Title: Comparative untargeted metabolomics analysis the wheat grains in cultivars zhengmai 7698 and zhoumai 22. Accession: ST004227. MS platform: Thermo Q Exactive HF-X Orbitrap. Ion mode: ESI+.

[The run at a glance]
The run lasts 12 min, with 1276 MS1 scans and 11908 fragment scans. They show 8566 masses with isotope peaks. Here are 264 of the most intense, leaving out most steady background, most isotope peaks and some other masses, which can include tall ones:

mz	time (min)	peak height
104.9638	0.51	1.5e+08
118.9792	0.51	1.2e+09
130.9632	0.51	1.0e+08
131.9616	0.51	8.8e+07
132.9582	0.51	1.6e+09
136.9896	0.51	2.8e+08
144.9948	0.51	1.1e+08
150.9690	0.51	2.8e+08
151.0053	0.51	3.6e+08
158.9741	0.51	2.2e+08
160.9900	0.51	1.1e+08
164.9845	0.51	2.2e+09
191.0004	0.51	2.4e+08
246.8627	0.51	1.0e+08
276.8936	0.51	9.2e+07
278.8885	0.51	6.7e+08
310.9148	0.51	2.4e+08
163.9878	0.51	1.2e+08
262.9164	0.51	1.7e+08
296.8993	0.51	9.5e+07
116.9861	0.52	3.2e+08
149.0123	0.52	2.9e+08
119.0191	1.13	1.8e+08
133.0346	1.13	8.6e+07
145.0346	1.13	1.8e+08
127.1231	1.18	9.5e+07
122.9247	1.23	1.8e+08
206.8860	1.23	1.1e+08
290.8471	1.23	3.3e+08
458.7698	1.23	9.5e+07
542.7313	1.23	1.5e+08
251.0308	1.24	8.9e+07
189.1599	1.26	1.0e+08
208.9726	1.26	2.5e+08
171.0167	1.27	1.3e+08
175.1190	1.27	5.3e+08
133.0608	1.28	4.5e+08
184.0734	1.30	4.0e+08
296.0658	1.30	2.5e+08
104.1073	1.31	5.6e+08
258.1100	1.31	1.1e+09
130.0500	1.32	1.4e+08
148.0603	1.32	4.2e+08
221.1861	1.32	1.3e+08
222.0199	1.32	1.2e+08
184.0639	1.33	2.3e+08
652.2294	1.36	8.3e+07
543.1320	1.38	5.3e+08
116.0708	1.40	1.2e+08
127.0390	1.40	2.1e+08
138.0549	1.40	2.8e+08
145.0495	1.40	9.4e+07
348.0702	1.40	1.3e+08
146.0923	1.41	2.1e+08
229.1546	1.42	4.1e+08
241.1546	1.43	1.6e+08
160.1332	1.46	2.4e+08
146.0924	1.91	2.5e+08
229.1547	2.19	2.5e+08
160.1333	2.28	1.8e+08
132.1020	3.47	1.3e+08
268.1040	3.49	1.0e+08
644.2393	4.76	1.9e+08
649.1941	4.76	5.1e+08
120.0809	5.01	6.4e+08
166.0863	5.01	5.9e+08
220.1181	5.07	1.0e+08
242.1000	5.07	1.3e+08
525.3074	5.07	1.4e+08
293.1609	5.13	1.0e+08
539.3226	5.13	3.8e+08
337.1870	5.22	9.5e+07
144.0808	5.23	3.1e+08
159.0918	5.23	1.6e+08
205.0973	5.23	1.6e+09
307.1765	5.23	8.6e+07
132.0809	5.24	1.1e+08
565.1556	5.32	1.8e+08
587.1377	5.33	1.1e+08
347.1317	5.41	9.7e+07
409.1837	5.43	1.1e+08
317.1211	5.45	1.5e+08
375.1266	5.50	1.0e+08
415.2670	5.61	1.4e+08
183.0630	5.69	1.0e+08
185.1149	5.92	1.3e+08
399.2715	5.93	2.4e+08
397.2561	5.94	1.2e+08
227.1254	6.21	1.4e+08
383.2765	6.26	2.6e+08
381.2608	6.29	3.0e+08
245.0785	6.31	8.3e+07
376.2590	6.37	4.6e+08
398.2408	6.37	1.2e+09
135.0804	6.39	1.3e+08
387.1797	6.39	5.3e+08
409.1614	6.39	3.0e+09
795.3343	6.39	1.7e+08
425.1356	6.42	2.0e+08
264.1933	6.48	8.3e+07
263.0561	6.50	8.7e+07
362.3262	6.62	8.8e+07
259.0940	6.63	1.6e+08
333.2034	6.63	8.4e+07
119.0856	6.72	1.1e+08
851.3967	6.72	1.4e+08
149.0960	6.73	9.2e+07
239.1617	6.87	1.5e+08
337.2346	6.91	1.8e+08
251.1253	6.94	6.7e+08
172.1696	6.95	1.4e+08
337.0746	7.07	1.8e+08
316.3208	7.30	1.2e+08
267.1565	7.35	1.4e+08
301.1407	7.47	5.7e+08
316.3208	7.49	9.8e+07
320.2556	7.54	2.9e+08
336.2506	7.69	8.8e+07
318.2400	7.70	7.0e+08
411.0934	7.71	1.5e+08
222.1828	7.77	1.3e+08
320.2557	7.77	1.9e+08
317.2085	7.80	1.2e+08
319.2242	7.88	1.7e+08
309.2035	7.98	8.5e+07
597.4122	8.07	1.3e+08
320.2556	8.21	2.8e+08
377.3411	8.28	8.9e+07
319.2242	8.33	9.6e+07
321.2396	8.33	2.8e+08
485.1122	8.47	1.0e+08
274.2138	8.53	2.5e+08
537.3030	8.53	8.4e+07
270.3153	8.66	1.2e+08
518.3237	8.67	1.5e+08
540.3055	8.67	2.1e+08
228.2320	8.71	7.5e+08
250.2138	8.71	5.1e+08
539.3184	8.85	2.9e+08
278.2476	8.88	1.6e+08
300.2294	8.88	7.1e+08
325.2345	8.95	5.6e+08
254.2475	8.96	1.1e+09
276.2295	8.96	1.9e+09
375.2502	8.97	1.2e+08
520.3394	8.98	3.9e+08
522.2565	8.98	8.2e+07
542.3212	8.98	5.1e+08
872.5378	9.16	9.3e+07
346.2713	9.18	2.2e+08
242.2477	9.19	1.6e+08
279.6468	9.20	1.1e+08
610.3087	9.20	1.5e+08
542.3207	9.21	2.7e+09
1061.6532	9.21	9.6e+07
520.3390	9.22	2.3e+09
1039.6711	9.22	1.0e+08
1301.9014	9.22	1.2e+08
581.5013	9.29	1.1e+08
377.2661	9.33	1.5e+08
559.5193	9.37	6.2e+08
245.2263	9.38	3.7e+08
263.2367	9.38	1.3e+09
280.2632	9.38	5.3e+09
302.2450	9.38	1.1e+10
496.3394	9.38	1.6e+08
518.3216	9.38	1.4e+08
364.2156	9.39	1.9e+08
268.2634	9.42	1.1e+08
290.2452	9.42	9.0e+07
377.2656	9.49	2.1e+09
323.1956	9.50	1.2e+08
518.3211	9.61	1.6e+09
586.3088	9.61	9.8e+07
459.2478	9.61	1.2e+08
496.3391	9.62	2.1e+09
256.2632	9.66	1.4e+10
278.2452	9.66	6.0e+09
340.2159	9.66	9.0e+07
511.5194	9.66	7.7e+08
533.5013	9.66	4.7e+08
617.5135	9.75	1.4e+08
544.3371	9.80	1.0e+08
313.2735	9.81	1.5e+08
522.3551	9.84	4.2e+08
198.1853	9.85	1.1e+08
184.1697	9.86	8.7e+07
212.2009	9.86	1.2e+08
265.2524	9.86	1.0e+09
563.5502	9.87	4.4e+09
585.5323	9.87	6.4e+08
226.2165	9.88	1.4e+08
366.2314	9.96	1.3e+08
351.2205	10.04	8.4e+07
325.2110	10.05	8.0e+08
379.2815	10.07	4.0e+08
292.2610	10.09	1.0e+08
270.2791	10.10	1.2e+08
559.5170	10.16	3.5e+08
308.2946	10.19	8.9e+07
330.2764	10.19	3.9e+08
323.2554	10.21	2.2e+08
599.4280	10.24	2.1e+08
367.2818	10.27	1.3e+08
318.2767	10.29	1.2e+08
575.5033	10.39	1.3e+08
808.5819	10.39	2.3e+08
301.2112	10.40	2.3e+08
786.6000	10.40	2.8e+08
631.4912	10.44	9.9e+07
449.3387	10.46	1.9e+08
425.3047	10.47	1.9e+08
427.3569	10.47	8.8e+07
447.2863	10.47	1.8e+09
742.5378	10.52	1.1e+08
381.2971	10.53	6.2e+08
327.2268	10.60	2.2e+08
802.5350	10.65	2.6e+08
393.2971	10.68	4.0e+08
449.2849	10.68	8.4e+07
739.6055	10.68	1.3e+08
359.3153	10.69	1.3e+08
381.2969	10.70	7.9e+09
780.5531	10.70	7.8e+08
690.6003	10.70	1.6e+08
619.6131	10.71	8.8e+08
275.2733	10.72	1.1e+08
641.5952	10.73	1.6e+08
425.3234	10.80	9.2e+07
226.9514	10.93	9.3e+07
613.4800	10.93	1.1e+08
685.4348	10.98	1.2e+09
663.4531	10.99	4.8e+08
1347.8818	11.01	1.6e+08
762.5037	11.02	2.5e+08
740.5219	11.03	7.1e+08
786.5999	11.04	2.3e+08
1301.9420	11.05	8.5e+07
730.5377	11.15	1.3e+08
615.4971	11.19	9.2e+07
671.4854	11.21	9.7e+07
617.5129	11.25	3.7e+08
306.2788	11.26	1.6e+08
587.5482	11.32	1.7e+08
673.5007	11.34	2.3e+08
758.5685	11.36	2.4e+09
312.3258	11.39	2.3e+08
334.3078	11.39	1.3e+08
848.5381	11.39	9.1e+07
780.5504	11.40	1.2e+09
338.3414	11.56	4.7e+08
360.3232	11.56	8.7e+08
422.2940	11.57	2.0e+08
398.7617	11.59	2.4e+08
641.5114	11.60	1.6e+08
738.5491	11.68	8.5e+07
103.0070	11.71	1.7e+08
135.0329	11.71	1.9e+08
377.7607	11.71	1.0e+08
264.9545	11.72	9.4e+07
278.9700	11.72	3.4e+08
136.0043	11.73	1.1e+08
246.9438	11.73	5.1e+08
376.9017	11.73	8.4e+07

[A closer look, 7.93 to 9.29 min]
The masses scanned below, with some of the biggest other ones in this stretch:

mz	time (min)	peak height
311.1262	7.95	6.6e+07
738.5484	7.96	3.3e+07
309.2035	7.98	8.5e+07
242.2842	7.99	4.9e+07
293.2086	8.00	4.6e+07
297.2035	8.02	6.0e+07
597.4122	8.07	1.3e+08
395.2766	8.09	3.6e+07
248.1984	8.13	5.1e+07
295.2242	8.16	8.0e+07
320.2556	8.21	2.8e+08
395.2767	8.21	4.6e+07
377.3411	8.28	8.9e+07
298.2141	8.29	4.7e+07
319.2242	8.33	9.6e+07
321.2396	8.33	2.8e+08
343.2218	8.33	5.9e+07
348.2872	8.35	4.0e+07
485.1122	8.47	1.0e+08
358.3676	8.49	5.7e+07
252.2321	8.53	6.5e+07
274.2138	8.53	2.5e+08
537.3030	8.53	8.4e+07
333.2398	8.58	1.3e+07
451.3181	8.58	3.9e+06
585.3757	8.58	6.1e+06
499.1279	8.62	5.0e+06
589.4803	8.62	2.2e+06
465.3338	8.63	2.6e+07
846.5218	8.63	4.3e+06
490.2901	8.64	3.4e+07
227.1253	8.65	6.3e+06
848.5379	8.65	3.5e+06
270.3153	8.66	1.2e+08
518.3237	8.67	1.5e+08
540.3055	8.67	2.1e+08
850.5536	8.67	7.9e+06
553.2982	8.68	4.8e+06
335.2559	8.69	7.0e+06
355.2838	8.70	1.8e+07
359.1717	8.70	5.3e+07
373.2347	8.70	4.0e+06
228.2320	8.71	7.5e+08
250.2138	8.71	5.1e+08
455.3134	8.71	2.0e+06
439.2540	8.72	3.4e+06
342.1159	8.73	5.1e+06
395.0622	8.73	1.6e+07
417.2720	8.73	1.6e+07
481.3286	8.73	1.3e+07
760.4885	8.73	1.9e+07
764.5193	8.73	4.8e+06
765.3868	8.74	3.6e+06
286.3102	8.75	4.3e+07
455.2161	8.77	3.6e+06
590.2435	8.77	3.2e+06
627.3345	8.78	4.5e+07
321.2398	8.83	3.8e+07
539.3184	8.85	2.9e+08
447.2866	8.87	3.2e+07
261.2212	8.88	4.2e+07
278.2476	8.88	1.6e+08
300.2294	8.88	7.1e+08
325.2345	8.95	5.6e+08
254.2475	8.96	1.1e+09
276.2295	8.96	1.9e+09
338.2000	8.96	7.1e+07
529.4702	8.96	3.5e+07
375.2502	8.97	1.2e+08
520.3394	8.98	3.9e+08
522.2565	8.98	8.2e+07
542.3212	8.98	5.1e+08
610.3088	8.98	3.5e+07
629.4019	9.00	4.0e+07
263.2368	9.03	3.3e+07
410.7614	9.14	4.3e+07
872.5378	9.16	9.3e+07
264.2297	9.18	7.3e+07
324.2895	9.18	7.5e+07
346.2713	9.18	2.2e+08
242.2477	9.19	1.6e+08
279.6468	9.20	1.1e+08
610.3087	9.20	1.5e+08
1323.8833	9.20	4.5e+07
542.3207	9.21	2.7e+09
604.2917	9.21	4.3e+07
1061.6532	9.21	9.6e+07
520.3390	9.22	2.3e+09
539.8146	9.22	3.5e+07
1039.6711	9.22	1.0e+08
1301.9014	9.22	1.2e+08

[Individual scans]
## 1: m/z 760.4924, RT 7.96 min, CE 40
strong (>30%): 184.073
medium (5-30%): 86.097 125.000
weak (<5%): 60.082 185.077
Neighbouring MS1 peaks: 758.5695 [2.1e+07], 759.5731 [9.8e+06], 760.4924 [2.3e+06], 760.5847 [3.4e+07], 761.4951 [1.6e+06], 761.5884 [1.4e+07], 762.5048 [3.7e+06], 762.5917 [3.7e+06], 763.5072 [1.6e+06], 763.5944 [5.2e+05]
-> Tentative composition C41H72NNaO8P+. Likely class: Glycerophospholipids. A better scan would help confirm this. The spectrum may be mixed.
Peak assignments:
86.097 C5H12N+

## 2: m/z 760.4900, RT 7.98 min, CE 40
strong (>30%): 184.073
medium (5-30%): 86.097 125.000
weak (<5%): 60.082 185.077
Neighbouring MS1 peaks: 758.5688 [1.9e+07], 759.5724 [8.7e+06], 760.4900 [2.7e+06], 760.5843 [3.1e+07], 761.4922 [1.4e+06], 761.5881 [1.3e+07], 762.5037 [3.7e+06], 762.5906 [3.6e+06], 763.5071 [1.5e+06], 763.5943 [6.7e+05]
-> Tentative composition C41H72NNaO8P+. Likely class: Glycerophospholipids. A better scan would help confirm this. The spectrum may be mixed.
Peak assignments:
86.097 C5H12N+

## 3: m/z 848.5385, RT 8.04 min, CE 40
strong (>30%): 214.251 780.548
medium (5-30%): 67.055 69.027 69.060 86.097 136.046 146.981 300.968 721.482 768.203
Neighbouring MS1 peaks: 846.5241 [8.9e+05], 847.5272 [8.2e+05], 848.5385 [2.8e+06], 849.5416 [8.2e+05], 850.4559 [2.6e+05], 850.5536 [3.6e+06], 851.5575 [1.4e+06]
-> By mass alone: 86.097 C5H12N+, 67.055 C5H7+. Commonly read as 86.097 (leucine or isoleucine immonium), though other structures fit.

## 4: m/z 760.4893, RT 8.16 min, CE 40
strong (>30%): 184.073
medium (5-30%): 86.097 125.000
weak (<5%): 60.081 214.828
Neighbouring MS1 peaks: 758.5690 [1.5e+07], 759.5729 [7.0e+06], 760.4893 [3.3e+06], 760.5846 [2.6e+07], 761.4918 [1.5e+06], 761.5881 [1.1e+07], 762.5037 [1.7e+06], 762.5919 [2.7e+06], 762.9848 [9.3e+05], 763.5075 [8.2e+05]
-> Tentative composition C41H72NNaO8P+. Likely class: Glycerophospholipids. A better scan would help confirm this. The spectrum may be mixed.
Peak assignments:
86.097 C5H12N+

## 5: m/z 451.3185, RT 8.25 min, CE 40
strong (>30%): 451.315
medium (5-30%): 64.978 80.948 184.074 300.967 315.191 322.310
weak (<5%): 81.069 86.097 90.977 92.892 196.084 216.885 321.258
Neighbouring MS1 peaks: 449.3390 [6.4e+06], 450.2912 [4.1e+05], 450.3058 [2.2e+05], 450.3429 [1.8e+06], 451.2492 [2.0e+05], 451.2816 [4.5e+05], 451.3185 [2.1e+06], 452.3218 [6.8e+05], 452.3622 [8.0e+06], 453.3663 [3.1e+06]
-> By mass alone: 86.097 C5H12N+.

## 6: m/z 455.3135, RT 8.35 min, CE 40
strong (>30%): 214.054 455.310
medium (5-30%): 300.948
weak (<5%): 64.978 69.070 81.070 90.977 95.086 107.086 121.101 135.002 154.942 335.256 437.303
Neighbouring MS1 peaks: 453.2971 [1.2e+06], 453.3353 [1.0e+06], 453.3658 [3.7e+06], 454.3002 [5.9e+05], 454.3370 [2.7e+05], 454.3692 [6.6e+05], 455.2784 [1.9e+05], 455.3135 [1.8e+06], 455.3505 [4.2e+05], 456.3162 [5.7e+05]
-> By mass alone: 121.101 C9H13+, 107.086 C8H11+, 95.086 C7H11+, 81.070 C6H9+, 69.070 C5H9+.

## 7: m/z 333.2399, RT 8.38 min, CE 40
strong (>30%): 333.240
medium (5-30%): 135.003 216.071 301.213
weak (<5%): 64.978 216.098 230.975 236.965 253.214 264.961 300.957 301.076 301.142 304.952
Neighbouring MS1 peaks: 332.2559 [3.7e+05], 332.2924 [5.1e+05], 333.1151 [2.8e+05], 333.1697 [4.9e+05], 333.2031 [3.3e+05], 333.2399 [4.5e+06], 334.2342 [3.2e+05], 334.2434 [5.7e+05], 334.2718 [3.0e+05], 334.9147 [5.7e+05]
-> Composition C19H34NaO3+; not identified further. This ion alone may not settle the call.

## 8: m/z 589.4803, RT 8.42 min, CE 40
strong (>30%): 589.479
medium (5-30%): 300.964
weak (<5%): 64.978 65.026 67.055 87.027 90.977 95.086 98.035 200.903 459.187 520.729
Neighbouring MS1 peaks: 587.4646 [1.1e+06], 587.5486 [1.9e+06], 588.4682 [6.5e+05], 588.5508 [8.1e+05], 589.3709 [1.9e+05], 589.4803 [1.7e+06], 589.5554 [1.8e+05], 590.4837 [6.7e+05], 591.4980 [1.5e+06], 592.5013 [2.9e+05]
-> By mass alone: 98.035 C3H4N3O+, 95.086 C7H11+, 67.055 C5H7+.

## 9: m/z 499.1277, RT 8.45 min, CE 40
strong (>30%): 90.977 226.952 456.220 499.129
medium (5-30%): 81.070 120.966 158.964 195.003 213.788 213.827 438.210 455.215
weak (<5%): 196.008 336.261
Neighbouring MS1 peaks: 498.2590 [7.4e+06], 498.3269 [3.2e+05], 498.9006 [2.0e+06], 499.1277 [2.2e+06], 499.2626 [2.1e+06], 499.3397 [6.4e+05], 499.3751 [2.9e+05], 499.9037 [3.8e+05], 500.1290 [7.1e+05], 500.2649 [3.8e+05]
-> By mass alone: 81.070 C6H9+. The spectrum may be mixed.

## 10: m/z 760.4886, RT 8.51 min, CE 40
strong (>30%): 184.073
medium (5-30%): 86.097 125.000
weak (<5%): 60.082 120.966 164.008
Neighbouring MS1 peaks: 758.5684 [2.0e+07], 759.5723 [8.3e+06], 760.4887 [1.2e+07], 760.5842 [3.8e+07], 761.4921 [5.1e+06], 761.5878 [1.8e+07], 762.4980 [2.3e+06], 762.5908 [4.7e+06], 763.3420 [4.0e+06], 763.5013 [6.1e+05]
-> Tentative composition C41H72NNaO8P+. Likely class: Glycerophospholipids. A better scan would help confirm this. The spectrum may be mixed.
Peak assignments:
86.097 C5H12N+

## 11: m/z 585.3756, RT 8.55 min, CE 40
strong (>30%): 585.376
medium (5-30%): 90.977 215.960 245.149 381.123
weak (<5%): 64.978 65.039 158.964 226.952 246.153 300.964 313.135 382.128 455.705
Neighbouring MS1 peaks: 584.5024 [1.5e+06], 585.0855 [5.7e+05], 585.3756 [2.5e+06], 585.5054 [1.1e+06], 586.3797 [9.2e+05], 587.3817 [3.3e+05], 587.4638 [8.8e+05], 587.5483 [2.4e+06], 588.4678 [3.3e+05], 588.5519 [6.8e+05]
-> By mass alone: 65.039 C5H5+.

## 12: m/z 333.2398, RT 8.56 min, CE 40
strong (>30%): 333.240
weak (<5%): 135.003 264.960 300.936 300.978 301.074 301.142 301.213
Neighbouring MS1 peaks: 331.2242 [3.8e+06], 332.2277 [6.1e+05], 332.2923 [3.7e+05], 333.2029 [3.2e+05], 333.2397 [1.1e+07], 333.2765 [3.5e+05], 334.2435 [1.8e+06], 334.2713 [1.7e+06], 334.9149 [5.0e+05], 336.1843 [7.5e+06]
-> Composition C19H34NaO3+; not identified further. This ion alone may not settle the call.

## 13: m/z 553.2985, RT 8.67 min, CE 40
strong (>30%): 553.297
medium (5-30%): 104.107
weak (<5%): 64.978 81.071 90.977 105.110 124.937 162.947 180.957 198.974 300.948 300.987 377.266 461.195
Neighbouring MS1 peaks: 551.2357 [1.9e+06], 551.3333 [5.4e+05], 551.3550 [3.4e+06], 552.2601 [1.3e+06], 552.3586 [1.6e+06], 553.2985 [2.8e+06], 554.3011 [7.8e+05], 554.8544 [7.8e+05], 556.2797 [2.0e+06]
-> Precursor loses C6H8O6 to 377.266. By mass alone: 104.107 C5H14NO+, 81.071 C6H9+. Commonly read as 104.107 (choline), though other structures fit.

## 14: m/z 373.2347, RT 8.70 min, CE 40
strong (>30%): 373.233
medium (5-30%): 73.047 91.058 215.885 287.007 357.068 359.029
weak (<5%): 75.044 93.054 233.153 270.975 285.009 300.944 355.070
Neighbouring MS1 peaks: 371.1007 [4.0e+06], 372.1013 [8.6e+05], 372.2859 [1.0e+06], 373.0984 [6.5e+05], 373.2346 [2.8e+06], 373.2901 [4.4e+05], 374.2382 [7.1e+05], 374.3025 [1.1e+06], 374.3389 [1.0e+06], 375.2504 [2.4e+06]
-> Probably not a sample metabolite as such: calcium adduct ion, CaC15H38N2O4Na+.

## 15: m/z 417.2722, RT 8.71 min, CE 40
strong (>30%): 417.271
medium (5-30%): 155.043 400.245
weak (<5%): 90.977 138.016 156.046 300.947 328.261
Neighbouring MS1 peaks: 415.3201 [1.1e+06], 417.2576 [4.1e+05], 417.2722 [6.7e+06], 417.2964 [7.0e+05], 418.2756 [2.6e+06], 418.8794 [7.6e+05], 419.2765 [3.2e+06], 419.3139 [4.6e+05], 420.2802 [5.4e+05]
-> Probably FA 18:2 amide of asparagine, C22H38N2O4, as [M+Na]+.
Peak assignments:
417.271 C22H38N2NaO4+ precursor
400.245 C22H35NNaO4+ loss of NH3
155.043 C4H8N2NaO3+
138.016 C4H5NNaO3+

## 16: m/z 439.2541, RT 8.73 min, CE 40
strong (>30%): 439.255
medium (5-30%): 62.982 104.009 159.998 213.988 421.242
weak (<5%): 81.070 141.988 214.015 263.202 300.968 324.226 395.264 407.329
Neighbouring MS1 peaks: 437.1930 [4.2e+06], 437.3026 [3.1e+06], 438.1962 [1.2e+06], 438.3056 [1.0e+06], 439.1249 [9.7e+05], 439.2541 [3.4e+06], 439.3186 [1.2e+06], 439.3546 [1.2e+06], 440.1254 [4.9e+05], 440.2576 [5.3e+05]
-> Elutes with scan 15, and the two masses fit one molecule, C22H38N2O4, as [M+Na]+ there and [M+2Na-H]+ here. Going by this scan only: Precursor loses CO2 to 395.264. By mass alone: 81.070 C6H9+.

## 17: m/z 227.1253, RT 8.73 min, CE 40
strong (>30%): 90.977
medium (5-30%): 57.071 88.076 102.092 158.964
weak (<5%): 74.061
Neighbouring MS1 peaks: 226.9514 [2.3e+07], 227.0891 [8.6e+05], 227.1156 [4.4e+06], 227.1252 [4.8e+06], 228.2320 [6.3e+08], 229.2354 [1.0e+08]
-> By mass alone: 102.092 C5H12NO+, 88.076 C4H10NO+, 57.071 C4H9+. The spectrum may be mixed.

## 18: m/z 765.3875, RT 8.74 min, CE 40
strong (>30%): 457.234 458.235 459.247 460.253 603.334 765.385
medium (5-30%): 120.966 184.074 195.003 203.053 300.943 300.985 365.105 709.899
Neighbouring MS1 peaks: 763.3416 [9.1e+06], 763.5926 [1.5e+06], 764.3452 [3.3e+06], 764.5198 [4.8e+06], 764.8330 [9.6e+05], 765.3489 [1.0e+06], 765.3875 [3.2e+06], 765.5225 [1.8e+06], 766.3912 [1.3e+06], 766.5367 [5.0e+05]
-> Tentative composition C34H62NaO17+. The spectrum may be mixed.
Peak assignments:
765.385 C34H62NaO17+ precursor
603.334 C28H52NaO12+
459.247 C19H39O12+
365.105 C12H22NaO11+
203.053 C6H12NaO6+

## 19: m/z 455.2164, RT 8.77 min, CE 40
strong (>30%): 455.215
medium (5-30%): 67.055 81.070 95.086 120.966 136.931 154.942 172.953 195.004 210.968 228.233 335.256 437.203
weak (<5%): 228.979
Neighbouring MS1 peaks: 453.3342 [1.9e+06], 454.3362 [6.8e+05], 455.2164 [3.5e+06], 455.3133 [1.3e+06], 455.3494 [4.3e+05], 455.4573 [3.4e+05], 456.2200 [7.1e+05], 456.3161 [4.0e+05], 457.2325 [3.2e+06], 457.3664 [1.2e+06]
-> By mass alone: 95.086 C7H11+, 81.070 C6H9+, 67.055 C5H7+.

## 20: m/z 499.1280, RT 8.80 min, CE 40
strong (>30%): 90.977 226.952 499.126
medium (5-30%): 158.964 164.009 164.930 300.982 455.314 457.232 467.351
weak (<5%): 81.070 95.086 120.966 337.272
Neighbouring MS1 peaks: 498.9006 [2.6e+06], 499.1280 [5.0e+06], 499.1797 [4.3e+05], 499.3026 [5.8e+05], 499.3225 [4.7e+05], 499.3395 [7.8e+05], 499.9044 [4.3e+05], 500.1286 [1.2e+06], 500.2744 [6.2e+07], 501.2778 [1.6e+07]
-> By mass alone: 95.086 C7H11+, 81.070 C6H9+.

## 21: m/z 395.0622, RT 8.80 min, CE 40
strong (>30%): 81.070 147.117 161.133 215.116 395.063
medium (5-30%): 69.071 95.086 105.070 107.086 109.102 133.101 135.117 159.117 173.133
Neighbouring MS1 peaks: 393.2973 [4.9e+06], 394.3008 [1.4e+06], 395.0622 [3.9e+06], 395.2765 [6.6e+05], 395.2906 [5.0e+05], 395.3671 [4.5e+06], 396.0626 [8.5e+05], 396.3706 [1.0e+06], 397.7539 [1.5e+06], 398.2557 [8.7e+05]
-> By mass alone: 173.133 C13H17+, 161.133 C12H17+, 159.117 C12H15+, 147.117 C11H15+, 135.117 C10H15+, 133.101 C10H13+, 109.102 C8H13+, 107.086 C8H11+, 105.070 C8H9+, 95.086 C7H11+, 81.070 C6H9+, 69.071 C5H9+. The spectrum may be mixed.

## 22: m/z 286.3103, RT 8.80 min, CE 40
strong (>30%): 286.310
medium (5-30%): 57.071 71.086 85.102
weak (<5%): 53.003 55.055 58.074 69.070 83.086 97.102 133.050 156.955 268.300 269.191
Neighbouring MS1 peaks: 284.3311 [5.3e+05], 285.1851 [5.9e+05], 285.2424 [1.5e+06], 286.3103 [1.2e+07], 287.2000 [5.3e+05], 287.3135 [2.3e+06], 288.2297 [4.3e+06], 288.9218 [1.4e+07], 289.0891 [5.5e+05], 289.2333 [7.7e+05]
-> Composition C18H40NO+; not identified further.
Peak assignments:
286.310 C18H40NO+ precursor
268.300 C18H38N+ loss of H2O
85.102 C6H13+
71.086 C5H11+
69.070 C5H9+
57.071 C4H9+
55.055 C4H7+

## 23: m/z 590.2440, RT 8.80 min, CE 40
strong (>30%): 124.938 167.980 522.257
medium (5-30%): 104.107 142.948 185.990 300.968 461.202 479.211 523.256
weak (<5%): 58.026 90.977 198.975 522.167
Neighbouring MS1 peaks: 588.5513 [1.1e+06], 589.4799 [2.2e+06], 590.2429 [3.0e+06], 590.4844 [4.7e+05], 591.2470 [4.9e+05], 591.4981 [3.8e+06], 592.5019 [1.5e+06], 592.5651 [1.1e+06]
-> Precursor loses C5H7NO3 to 461.202. By mass alone: 104.107 C5H14NO+.

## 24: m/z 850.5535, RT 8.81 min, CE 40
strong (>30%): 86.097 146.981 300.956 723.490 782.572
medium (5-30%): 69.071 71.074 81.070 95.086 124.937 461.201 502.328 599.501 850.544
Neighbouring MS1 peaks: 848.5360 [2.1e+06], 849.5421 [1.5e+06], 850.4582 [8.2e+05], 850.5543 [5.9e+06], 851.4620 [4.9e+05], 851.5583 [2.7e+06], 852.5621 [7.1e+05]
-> By mass alone: 95.086 C7H11+, 86.097 C5H12N+, 81.070 C6H9+, 69.071 C5H9+. Commonly read as 86.097 (leucine or isoleucine immonium), though other structures fit.

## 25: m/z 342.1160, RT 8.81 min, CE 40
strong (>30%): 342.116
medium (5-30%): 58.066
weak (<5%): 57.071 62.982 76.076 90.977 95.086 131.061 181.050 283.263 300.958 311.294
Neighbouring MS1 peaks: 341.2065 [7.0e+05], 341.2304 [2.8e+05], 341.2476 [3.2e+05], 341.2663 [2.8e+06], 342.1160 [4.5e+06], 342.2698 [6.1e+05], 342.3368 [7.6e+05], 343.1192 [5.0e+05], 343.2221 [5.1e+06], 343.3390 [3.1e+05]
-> By mass alone: 131.061 C8H7N2+, 95.086 C7H11+, 76.076 C3H10NO+, 58.066 C3H8N+, 57.071 C4H9+.

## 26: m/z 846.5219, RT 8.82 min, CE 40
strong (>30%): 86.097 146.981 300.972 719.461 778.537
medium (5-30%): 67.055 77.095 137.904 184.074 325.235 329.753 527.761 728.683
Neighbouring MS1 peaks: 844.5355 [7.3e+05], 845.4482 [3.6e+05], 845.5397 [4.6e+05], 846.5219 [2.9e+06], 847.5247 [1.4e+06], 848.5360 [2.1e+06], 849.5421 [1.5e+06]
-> By mass alone: 86.097 C5H12N+, 67.055 C5H7+.

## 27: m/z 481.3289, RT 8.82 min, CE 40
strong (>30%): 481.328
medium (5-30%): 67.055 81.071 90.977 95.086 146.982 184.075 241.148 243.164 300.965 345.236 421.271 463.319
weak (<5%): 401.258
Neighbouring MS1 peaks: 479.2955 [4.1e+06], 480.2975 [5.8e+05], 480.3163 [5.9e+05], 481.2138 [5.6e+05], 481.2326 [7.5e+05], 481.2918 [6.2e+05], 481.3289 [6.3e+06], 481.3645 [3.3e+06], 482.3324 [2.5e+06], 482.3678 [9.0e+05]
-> Precursor loses H2O to 463.319. By mass alone: 95.086 C7H11+, 81.071 C6H9+, 67.055 C5H7+.

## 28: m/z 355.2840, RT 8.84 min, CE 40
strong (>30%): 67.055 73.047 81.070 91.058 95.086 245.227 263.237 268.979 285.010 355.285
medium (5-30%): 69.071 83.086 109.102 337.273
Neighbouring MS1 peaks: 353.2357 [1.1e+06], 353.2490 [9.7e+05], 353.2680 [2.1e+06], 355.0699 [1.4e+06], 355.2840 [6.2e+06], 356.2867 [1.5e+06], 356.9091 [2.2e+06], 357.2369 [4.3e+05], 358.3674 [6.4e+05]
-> C21H39O4+; most likely C21H38O4 as [M+H]+. No structure assigned.
Peak assignments:
355.285 C21H39O4+ precursor
337.273 C21H37O3+ loss of H2O
263.237 C18H31O+ loss of C3H8O3
245.227 C18H29+
109.102 C8H13+
95.086 C7H11+
83.086 C6H11+
81.070 C6H9+
69.071 C5H9+
67.055 C5H7+

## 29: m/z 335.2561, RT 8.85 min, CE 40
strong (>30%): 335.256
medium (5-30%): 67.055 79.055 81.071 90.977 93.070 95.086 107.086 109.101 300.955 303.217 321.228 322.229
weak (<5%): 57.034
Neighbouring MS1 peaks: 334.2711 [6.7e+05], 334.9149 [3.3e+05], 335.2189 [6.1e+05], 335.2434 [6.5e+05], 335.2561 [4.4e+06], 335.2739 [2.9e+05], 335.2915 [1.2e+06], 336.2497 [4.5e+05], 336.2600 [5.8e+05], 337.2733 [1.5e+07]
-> By mass alone: 109.101 C8H13+, 107.086 C8H11+, 95.086 C7H11+, 93.070 C7H9+, 81.071 C6H9+, 79.055 C6H7+, 67.055 C5H7+, 57.034 C3H5O+.

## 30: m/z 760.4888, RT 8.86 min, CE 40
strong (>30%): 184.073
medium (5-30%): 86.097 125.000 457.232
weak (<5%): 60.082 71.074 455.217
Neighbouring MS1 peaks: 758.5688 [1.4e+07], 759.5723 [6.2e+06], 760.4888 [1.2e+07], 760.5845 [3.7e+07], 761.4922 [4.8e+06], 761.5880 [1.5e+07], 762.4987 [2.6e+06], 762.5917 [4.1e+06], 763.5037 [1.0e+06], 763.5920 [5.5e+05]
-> Tentative composition C41H72NNaO8P+. Likely class: Glycerophospholipids. A better scan would help confirm this. The spectrum may be mixed.
Peak assignments:
457.232 C21H39NaO7P+
86.097 C5H12N+

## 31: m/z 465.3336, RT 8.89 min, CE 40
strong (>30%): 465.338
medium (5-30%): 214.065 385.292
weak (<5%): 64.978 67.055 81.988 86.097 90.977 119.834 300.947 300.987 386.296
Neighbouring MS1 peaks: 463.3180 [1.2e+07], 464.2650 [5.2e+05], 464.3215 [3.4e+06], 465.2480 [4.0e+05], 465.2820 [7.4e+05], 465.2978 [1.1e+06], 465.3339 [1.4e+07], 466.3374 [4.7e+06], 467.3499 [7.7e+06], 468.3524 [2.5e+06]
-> By mass alone: 86.097 C5H12N+, 67.055 C5H7+.

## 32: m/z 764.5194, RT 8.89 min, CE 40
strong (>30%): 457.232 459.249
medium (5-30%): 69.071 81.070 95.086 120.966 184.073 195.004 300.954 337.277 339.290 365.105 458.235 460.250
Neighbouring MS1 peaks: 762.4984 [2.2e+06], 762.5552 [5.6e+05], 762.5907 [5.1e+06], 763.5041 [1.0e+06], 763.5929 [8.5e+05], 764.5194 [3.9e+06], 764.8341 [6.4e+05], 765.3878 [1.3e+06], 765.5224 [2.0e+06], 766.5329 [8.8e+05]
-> By mass alone: 95.086 C7H11+, 81.070 C6H9+, 69.071 C5H9+.

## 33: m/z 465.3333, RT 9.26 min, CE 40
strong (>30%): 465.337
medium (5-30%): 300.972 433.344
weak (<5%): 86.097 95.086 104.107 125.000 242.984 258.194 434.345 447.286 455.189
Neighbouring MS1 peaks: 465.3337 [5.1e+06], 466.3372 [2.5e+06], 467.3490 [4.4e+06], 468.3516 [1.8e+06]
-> Tentative composition C29H46NaO3+. This ion alone may not settle the call.

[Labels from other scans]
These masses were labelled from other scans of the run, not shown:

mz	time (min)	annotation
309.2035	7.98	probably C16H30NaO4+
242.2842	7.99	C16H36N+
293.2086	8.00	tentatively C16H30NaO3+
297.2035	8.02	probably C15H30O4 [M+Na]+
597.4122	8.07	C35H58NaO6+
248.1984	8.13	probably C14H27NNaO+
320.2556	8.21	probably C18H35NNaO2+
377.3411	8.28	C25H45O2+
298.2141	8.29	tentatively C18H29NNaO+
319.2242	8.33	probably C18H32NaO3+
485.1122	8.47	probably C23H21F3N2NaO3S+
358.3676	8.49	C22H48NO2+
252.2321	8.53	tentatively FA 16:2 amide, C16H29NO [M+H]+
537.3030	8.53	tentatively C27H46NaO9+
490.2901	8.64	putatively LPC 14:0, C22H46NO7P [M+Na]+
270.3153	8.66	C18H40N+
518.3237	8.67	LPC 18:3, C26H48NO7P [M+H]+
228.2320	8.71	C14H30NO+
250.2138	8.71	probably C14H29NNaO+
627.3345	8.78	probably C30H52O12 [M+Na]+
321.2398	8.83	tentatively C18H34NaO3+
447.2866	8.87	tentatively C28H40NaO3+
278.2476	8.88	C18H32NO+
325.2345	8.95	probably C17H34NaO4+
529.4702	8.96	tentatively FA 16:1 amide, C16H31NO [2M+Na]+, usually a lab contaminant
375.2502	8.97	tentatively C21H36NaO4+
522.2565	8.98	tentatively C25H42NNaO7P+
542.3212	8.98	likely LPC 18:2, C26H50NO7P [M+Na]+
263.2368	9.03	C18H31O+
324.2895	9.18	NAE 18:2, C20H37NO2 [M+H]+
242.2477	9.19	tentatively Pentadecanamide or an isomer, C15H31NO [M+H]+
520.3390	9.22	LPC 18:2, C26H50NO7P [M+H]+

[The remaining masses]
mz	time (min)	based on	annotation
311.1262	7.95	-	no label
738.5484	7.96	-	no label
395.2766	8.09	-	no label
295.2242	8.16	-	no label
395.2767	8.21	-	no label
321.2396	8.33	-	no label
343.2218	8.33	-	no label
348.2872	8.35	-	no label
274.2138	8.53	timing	probably [M+Na]+ of the molecule that gives 252.2321 (tentatively FA 16:2 amide)
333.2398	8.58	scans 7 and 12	probably C19H34NaO3+
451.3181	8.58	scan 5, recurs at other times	no label (perhaps background, or a peak's tail)
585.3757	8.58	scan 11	no label
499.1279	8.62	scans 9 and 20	no label
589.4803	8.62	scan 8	no label
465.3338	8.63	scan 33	tentatively C29H46NaO3+
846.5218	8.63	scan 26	no label
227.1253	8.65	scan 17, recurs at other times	no label (perhaps background, or a peak's tail)
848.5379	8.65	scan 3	no label
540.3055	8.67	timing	probably [M+Na]+ of the molecule that gives 518.3237 (LPC 18:3)
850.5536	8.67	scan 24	no label
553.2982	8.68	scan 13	no label
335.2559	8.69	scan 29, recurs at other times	no label (perhaps background, or a peak's tail)
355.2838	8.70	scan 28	probably C21H38O4 [M+H]+
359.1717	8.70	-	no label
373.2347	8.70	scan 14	probably a calcium adduct ion
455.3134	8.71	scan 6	no label
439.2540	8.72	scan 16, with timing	probably [M+2Na-H]+ of the molecule that gives 417.2720 (likely FA 18:2 amide of asparagine)
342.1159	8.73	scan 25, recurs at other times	no label (perhaps background, or a peak's tail)
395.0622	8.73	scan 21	no label
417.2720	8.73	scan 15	likely FA 18:2 amide of asparagine, C22H38N2O4 [M+Na]+
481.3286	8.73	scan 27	no label
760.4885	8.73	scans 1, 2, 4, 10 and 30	tentatively C41H72NNaO8P+ (the spectrum may be mixed)
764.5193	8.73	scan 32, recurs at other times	no label (perhaps background, or a peak's tail)
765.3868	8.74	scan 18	tentatively C34H62NaO17+ (the spectrum may be mixed)
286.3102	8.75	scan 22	C18H40NO+
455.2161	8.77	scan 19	no label
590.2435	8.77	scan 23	no label
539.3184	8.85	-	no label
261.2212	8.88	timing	probably [M+H-NH3]+ of the molecule that gives 278.2476 (C18H31NO)
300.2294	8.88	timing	probably [M+Na]+ of the molecule that gives 278.2476 (C18H31NO)
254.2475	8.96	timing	probably [M+H]+ of the molecule that gives 529.4702 (tentatively FA 16:1 amide), usually a lab contaminant
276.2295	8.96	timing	probably [M+Na]+ of the molecule that gives 529.4702 (tentatively FA 16:1 amide), usually a lab contaminant
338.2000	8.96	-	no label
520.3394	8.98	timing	probably [M+H]+ of the molecule that gives 542.3212 (likely LPC 18:2)
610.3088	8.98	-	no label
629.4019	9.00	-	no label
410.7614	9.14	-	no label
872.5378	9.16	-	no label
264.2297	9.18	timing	probably [M+Na]+ of the molecule that gives 242.2477 (tentatively Pentadecanamide or an isomer)
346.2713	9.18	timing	probably [M+Na]+ of the molecule that gives 324.2895 (NAE 18:2)
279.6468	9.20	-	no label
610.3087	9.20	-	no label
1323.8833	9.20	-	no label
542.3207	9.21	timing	probably [M+Na]+ of the molecule that gives 520.3390 (LPC 18:2)
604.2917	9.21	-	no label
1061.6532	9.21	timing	probably [2M+Na]+ of the molecule that gives 520.3390 (LPC 18:2)
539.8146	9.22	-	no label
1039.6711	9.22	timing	probably [2M+H]+ of the molecule that gives 520.3390 (LPC 18:2)
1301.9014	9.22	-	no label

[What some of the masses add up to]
- At 8.53 min, 2 masses probably come from one molecule, tentatively FA 16:2 amide (C16H29NO): 252.2321 [M+H]+ and 274.2138 [M+Na]+.
- At 8.67 min, 2 masses probably come from one molecule, LPC 18:3 (C26H48NO7P): 518.3237 [M+H]+ and 540.3055 [M+Na]+.
- At 8.73 min, 2 masses probably come from one molecule, likely FA 18:2 amide of asparagine (C22H38N2O4): 417.2720 [M+Na]+ and 439.2540 [M+2Na-H]+.
- At 8.88 min, 3 masses probably come from one molecule, C18H31NO: 278.2476 [M+H]+, 300.2294 [M+Na]+ and 261.2212 [M+H-NH3]+.
- At 8.96 min, 3 masses probably come from one molecule, tentatively FA 16:1 amide (C16H31NO), usually a lab contaminant: 529.4702 [2M+Na]+, 254.2475 [M+H]+ and 276.2295 [M+Na]+.
- At 8.98 min, 2 masses probably come from one molecule, likely LPC 18:2 (C26H50NO7P): 542.3212 [M+Na]+ and 520.3394 [M+H]+.
- At 9.18 min, 2 masses probably come from one molecule, NAE 18:2 (C20H37NO2): 324.2895 [M+H]+ and 346.2713 [M+Na]+.
- At 9.19 min, 2 masses probably come from one molecule, tentatively Pentadecanamide or an isomer (C15H31NO): 242.2477 [M+H]+ and 264.2297 [M+Na]+.
- At 9.22 min, 4 masses probably come from one molecule, LPC 18:2 (C26H50NO7P): 520.3390 [M+H]+, 542.3207 [M+Na]+, 1039.6711 [2M+H]+ and 1061.6532 [2M+Na]+.